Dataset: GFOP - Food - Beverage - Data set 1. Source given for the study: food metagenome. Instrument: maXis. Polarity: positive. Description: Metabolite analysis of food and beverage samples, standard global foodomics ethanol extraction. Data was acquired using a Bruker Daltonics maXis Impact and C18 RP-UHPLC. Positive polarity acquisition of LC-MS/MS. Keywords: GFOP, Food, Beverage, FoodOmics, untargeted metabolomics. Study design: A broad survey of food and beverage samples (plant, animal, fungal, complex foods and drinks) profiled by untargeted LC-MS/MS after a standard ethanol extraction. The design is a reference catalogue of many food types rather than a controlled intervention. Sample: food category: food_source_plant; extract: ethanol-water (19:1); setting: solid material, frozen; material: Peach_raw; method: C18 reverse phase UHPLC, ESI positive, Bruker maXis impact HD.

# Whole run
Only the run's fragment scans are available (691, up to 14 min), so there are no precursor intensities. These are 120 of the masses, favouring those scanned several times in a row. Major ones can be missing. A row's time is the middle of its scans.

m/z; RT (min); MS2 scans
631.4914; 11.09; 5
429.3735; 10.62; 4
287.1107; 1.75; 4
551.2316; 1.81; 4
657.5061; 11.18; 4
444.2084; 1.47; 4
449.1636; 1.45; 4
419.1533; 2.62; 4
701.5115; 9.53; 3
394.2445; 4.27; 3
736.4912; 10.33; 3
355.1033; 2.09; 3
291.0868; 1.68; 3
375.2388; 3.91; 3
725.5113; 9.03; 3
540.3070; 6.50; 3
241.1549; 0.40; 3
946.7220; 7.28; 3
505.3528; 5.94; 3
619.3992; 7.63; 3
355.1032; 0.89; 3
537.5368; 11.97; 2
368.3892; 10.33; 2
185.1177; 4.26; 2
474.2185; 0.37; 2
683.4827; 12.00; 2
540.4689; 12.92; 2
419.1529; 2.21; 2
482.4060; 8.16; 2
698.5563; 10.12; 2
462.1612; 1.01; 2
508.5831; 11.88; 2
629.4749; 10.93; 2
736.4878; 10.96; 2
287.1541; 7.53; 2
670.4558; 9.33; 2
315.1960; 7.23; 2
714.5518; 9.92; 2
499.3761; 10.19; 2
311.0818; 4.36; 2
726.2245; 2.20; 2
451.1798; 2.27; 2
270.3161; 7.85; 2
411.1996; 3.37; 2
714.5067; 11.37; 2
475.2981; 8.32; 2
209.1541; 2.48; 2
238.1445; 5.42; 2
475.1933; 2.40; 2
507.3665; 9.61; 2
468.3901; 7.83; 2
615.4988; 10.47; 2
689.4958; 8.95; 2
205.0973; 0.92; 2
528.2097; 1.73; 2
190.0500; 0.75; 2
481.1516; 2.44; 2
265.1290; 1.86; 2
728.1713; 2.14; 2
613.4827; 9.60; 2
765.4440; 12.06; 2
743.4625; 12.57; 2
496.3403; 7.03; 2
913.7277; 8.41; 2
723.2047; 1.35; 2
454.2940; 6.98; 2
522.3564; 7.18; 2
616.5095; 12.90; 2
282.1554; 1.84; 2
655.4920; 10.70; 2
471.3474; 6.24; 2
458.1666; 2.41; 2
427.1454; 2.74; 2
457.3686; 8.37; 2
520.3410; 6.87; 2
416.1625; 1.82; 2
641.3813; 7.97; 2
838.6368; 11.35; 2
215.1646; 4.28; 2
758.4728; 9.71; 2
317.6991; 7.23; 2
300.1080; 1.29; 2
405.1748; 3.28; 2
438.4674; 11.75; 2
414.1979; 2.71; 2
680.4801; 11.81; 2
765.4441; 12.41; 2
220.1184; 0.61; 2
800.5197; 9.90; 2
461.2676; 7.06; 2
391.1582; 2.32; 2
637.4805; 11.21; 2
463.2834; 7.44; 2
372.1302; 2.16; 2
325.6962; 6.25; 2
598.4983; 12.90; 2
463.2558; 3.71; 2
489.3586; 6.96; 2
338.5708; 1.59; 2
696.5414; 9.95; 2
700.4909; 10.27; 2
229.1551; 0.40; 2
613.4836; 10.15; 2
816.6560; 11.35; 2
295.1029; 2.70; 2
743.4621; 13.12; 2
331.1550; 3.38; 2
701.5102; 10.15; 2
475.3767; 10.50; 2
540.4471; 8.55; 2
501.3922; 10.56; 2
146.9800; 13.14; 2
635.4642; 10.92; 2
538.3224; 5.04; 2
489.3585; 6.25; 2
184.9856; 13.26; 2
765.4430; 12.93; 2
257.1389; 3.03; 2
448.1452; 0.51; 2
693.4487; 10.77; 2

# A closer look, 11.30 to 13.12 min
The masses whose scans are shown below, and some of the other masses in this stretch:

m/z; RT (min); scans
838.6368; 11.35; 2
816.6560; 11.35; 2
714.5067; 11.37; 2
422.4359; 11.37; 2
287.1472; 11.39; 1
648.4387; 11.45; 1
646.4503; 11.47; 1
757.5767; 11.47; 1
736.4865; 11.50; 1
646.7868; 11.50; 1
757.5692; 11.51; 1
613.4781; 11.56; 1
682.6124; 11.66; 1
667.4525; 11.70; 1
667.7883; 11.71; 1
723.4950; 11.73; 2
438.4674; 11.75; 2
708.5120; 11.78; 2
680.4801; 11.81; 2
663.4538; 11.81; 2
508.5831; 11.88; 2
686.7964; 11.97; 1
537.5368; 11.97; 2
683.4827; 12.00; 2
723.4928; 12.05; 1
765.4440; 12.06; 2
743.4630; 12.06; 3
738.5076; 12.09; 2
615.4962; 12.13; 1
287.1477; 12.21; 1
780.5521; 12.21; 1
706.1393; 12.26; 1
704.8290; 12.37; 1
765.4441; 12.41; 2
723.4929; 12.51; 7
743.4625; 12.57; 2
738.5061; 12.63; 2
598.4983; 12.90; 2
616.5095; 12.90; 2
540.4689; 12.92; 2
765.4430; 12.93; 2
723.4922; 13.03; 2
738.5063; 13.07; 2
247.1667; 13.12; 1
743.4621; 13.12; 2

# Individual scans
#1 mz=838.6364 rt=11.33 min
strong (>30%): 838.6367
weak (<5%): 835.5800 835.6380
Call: Ion formula probably C46H89NNaO10+. This scan alone may not settle the call.

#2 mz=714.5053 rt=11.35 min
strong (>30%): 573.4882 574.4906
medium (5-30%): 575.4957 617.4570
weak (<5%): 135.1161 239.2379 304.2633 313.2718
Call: [M+H]+ of PE 34:3, C39H72NO8P (rule-based lipid annotation). Only the total of carbons and double bonds is known.
Fragment ions: 135.1161 C10H15+; 239.2379 C16H31O+; 304.2633 C20H34NO+; 573.4882 C37H65O4+

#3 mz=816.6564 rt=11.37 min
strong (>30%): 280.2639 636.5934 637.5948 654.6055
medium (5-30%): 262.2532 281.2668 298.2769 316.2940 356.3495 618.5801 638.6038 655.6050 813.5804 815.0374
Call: Tentatively the lipid HexCer 40:1;O4 (C46H89NO10, [M+H]+). Estimated probability 0.66.
Fragment ions: 262.2532 C18H32N+; 280.2639 C18H34NO+; 618.5801 C40H76NO3+; 636.5934 C40H78NO4+; 654.6055 C40H80NO5+; 655.6050 C44H79O3+

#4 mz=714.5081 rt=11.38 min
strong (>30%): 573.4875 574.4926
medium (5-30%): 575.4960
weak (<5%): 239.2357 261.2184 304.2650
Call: Level 3: PE 34:3 | C39H72NO8P | [M+H]+. Only the total of carbons and double bonds is known.
Fragment ions: 239.2357 C16H31O+; 573.4875 C37H65O4+

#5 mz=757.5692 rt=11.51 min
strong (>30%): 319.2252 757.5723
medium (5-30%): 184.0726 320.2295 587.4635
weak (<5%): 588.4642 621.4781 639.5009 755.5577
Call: Formula candidates: C40H77N4O9+ 0.10.

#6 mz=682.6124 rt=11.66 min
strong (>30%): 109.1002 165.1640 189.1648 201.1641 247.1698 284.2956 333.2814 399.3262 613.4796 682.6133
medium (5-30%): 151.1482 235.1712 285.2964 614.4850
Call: Fragments with one fitting formula: 165.1640 C12H21+, 151.1482 C11H19+.

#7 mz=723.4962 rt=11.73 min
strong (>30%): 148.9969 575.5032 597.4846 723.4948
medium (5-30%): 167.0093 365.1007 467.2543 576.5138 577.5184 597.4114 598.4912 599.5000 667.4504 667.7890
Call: [M+Na]+ of C39H73O8P; a weak lead is CCCCCC=CCC=CCCCCCCCC(=O)OCC(COP(=O)(O)OCC)OC(=O)CCCCCCCCCCCCCCC or something close to it. Estimated probability 0.53. Likely class: Glycerophospholipids.
Fragment ions: 148.9969 C2H7NaO4P+; 467.2543 C23H41NaO6P+; 598.4912 C37H67NaO4+•; 599.5000 C37H68NaO4+; 723.4948 C39H73NaO8P+ (precursor)

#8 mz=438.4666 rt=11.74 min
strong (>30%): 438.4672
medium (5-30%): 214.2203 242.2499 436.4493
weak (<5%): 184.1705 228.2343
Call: Ion formula probably C29H60NO+. This scan alone may not settle the call.

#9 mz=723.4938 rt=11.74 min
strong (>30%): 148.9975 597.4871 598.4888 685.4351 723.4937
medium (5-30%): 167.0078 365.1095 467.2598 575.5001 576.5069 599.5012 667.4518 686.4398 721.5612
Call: [M+Na]+ of C39H73O8P; a weak lead is 1-palmitoyl-2-linoleoyl-glycero-3-phosphoethanol, CCCCCC=CCC=CCCCCCCCC(=O)OC(COC(=O)CCCCCCCCCCCCCCC)COP(=O)(O)OCC or something close to it. Estimated probability 0.52. Likely class: Glycerophospholipids.
Fragment ions: 148.9975 C2H7NaO4P+; 167.0078 C2H9NaO5P+; 575.5001 C35H68NaO4+; 599.5012 C37H68NaO4+; 723.4937 C39H73NaO8P+ (precursor)

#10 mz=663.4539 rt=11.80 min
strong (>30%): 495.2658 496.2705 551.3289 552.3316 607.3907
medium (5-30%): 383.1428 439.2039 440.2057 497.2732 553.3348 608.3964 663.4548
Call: [M+H]+, C42H63O4P, CC(C)(C)c1ccc(OP(=O)(Oc2ccc(C(C)(C)C)cc2C(C)(C)C)Oc2ccc(C(C)(C)C)cc2C(C)(C)C)c(C(C)(C)C)c1, Tris(2,4-di-tert-butylphenyl)phosphate [level 2]. (Organic acids and derivatives / Organic phosphoric acids and derivatives).
Fragment ions: 439.2039 C26H32O4P+; 495.2658 C30H40O4P+; 551.3289 C34H48O4P+; 607.3907 C38H56O4P+ loss of C4H8; 663.4548 C42H64O4P+ (precursor)

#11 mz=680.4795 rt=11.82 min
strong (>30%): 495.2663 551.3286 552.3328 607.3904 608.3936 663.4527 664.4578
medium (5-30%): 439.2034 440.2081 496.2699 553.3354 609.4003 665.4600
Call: Appears at about the same time as scan 10, and together they fit one molecule, C42H63O4P, as [M+H]+ there and [M+NH4]+ here. [M+NH4]+ of C42H63O4P, probably Tris(2,4-di-tert-butylphenyl)phosphate, CC(C)(C)c1ccc(OP(=O)(Oc2ccc(C(C)(C)C)cc2C(C)(C)C)Oc2ccc(C(C)(C)C)cc2C(C)(C)C)c(C(C)(C)C)c1. Estimated probability 0.80. Likely class: Organic phosphoric acids and derivatives.
Possible structures for C42H63O4P [M+NH4]+ (probability): 0.80 Tris(2,4-di-tert-butylphenyl)phosphate, CC(C)(C)c1ccc(OP(=O)(Oc2ccc(C(C)(C)C)cc2C(C)(C)C)Oc2ccc(C(C)(C)C)cc2C(C)(C)C)c(C(C)(C)C)c1; 0.20 none of these
Fragment ions: 439.2034 C26H32O4P+; 495.2663 C30H40O4P+; 551.3286 C34H48O4P+; 607.3904 C38H56O4P+ loss of C4H11N; 663.4527 C42H64O4P+ loss of NH3

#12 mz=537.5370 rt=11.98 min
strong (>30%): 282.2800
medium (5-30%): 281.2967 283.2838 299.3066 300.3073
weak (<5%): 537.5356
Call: [M+H]+ of C34H68N2O2; a weak lead is N-[2-(hexadecanoylamino)ethyl]hexadecanamide, CCCCCCCCCCCCCCCC(=O)NCCNC(=O)CCCCCCCCCCCCCCC or something close to it. Estimated probability 0.68. Likely class: Fatty Acyls.
Fragment ions: 282.2800 C18H36NO+; 299.3066 C18H39N2O+; 537.5356 C34H69N2O2+ (precursor)

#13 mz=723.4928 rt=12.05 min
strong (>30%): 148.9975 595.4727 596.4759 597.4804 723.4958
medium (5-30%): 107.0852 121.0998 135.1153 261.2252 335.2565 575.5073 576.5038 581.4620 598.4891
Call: Ion formula probably C39H73NaO8P+. This ion alone may not settle the call.

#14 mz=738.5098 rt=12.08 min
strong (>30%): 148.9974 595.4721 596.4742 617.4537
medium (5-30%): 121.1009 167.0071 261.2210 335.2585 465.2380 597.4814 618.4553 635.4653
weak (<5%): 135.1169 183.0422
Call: Ion formula probably C41H73NO8P+. Estimated probability 0.84.
Fragment ions: 121.1009 C9H13+; 135.1169 C10H15+; 183.0422 C5H12O5P+; 261.2210 C18H29O+; 335.2585 C21H35O3+; 465.2380 C25H38O6P+; 617.4537 C34H66O7P+

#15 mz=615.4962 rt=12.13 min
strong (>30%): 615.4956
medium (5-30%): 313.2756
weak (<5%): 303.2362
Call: Ion formula probably C39H67O5+. This scan alone may not settle the call.

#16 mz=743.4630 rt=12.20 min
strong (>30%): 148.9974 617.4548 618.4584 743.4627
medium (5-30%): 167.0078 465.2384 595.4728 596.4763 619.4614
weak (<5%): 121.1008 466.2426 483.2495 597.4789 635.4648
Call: [M+Na]+ of C41H69O8P; a weak lead is CCC=CCC=CCC=CCCCCCCCC(=O)OCC(COP(=O)(O)OCC)OC(=O)CCCCCCCC=CCC=CCC=CCC or something close to it. Estimated probability 0.52. Likely class: Glycerophospholipids.
Fragment ions: 121.1008 C9H13+; 148.9974 C2H7NaO4P+; 167.0078 C2H9NaO5P+; 595.4728 C39H63O4+; 596.4763 C37H65NaO4+•; 743.4627 C41H69NaO8P+ (precursor)

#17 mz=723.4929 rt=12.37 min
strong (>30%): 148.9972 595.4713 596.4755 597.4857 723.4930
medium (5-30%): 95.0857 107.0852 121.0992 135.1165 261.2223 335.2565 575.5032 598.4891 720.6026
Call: Ion formula probably C39H73NaO8P+. Estimated probability 0.56.
Possible structures for C39H73O8P [M+Na]+ (probability): 0.27 1-palmitoyl-2-linoleoyl-glycero-3-phosphoethanol, CCCCCC=CCC=CCCCCCCCC(=O)OC(COC(=O)CCCCCCCCCCCCCCC)COP(=O)(O)OCC; 0.08 CCCCCC=CCC=CCCCCCCCC(=O)OCC(COP(=O)(O)OCC)OC(=O)CCCCCCCCCCCCCCC; 0.04 CCCCCC=CCC=CCCCCCCCC(=O)OC(COC(=O)C(C)CCCCCCCCCCCCC)COP(=O)(O)OCC; 0.03 CCCCCC=CCC=CCCCCCCCCCC(=O)OC(COC(=O)CCCCCCCCCCCCC)COP(=O)(O)OCC; 0.58 none of these
Fragment ions: 95.0857 C7H11+; 107.0852 C8H11+; 135.1165 C10H15+; 148.9972 C2H7NaO4P+; 261.2223 C18H29O+; 723.4930 C39H73NaO8P+ (precursor)

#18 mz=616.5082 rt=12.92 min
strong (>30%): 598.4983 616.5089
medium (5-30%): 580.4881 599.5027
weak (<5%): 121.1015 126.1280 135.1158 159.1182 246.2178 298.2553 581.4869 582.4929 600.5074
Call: Mass differences fit H2O to 598.4983. Fragments with one fitting formula: 126.1280 C8H16N+, 121.1015 C9H13+.

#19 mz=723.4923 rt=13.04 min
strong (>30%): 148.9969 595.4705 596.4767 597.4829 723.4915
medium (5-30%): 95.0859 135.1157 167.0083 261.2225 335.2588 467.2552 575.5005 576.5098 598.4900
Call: Ion formula probably C39H73NaO8P+. Estimated probability 0.56.
Possible structures for C39H73O8P [M+Na]+ (probability): 0.27 1-palmitoyl-2-linoleoyl-glycero-3-phosphoethanol, CCCCCC=CCC=CCCCCCCCC(=O)OC(COC(=O)CCCCCCCCCCCCCCC)COP(=O)(O)OCC; 0.08 CCCCCC=CCC=CCCCCCCCC(=O)OCC(COP(=O)(O)OCC)OC(=O)CCCCCCCCCCCCCCC; 0.04 CCCCCC=CCC=CCCCCCCCC(=O)OC(COC(=O)C(C)CCCCCCCCCCCCC)COP(=O)(O)OCC; 0.03 CCCCCC=CCC=CCCCCCCCCCC(=O)OC(COC(=O)CCCCCCCCCCCCC)COP(=O)(O)OCC; 0.58 none of these
Fragment ions: 95.0859 C7H11+; 148.9969 C2H7NaO4P+; 167.0083 C2H9NaO5P+; 261.2225 C18H29O+; 335.2588 C21H35O3+; 467.2552 C23H41NaO6P+; 598.4900 C37H67NaO4+•; 723.4915 C39H73NaO8P+ (precursor)

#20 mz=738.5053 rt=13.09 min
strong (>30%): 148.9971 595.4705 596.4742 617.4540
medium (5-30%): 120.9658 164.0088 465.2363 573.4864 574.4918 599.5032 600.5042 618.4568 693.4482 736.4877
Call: Ion formula probably C41H73NO8P+. Estimated probability 0.84.
Fragment ions: 573.4864 C37H65O4+; 599.5032 C39H67O4+; 617.4540 C34H66O7P+; 693.4482 C39H66O8P+ loss of C2H7N

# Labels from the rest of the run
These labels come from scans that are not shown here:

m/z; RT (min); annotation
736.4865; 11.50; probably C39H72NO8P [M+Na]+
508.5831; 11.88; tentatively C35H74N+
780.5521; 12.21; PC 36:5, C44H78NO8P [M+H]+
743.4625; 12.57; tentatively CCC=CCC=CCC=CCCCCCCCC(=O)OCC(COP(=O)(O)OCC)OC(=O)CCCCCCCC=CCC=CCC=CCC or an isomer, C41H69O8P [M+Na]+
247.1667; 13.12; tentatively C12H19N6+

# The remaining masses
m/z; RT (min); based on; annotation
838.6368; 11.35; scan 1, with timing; probably [M+Na]+ of the molecule that gives 816.6560 (tentatively HexCer 40:1;O4)
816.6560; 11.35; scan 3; tentatively HexCer 40:1;O4, C46H89NO10 [M+H]+
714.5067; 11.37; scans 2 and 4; PE 34:3, C39H72NO8P [M+H]+
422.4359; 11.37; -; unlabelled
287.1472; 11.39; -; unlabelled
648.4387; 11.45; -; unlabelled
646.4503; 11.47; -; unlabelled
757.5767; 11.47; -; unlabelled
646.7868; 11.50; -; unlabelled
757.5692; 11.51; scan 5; unlabelled
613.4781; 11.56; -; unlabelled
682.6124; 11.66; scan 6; unlabelled
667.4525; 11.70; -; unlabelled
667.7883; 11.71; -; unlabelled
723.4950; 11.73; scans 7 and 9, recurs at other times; tentatively CCCCCC=CCC=CCCCCCCCC(=O)OCC(COP(=O)(O)OCC)OC(=O)CCCCCCCCCCCCCCC or an isomer, C39H73O8P [M+Na]+ (perhaps background, or a peak's tail)
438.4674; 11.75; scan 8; tentatively C29H60NO+
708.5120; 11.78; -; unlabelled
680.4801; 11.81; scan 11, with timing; probably [M+NH4]+ of the molecule that gives 663.4538 (putatively Tris(2,4-di-tert-butylphenyl)phosphate), usually a lab contaminant
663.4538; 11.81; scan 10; putatively Tris(2,4-di-tert-butylphenyl)phosphate, C42H63O4P [M+H]+, usually a lab contaminant
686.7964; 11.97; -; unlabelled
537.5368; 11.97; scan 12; tentatively N-[2-(hexadecanoylamino)ethyl]hexadecanamide or an isomer, C34H68N2O2 [M+H]+, usually a lab contaminant
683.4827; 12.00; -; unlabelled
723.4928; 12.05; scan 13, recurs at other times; tentatively C39H73NaO8P+ (perhaps background, or a peak's tail)
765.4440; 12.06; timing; probably [M+2Na-H]+ of the molecule that gives 743.4630 (C41H69O8P)
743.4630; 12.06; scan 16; tentatively CCC=CCC=CCC=CCCCCCCCC(=O)OCC(COP(=O)(O)OCC)OC(=O)CCCCCCCC=CCC=CCC=CCC or an isomer, C41H69O8P [M+Na]+
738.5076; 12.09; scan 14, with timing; probably [M+NH4]+ of the molecule that gives 743.4630 (C41H69O8P)
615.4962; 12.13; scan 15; tentatively C39H67O5+
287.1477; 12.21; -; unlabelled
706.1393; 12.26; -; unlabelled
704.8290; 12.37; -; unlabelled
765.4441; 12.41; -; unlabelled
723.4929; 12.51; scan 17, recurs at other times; tentatively C39H73NaO8P+ (perhaps background, or a peak's tail)
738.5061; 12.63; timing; probably [M+NH4]+ of the molecule that gives 743.4625 (C41H69O8P)
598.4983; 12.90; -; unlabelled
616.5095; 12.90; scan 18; unlabelled
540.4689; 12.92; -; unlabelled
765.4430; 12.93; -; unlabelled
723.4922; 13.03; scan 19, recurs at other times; tentatively C39H73NaO8P+ (perhaps background, or a peak's tail)
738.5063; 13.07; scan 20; tentatively C41H73NO8P+
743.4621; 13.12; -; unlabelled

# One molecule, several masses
- At 11.35 min, 2 masses probably come from one molecule, tentatively HexCer 40:1;O4 (C46H89NO10): 816.6560 [M+H]+ and 838.6368 [M+Na]+.
- At 11.81 min, 2 masses probably come from one molecule, putatively Tris(2,4-di-tert-butylphenyl)phosphate (C42H63O4P), usually a lab contaminant: 663.4538 [M+H]+ and 680.4801 [M+NH4]+.
- At 12.06 min, 3 masses probably come from one molecule, tentatively CCC=CCC=CCC=CCCCCCCCC(=O)OCC(COP(=O)(O)OCC)OC(=O)CCCCCCCC=CCC=CCC=CCC or an isomer (C41H69O8P): 743.4630 [M+Na]+, 738.5076 [M+NH4]+ and 765.4440 [M+2Na-H]+.
- At 12.57 min, 2 masses probably come from one molecule, tentatively CCC=CCC=CCC=CCCCCCCCC(=O)OCC(COP(=O)(O)OCC)OC(=O)CCCCCCCC=CCC=CCC=CCC or an isomer (C41H69O8P): 743.4625 [M+Na]+ and 738.5061 [M+NH4]+.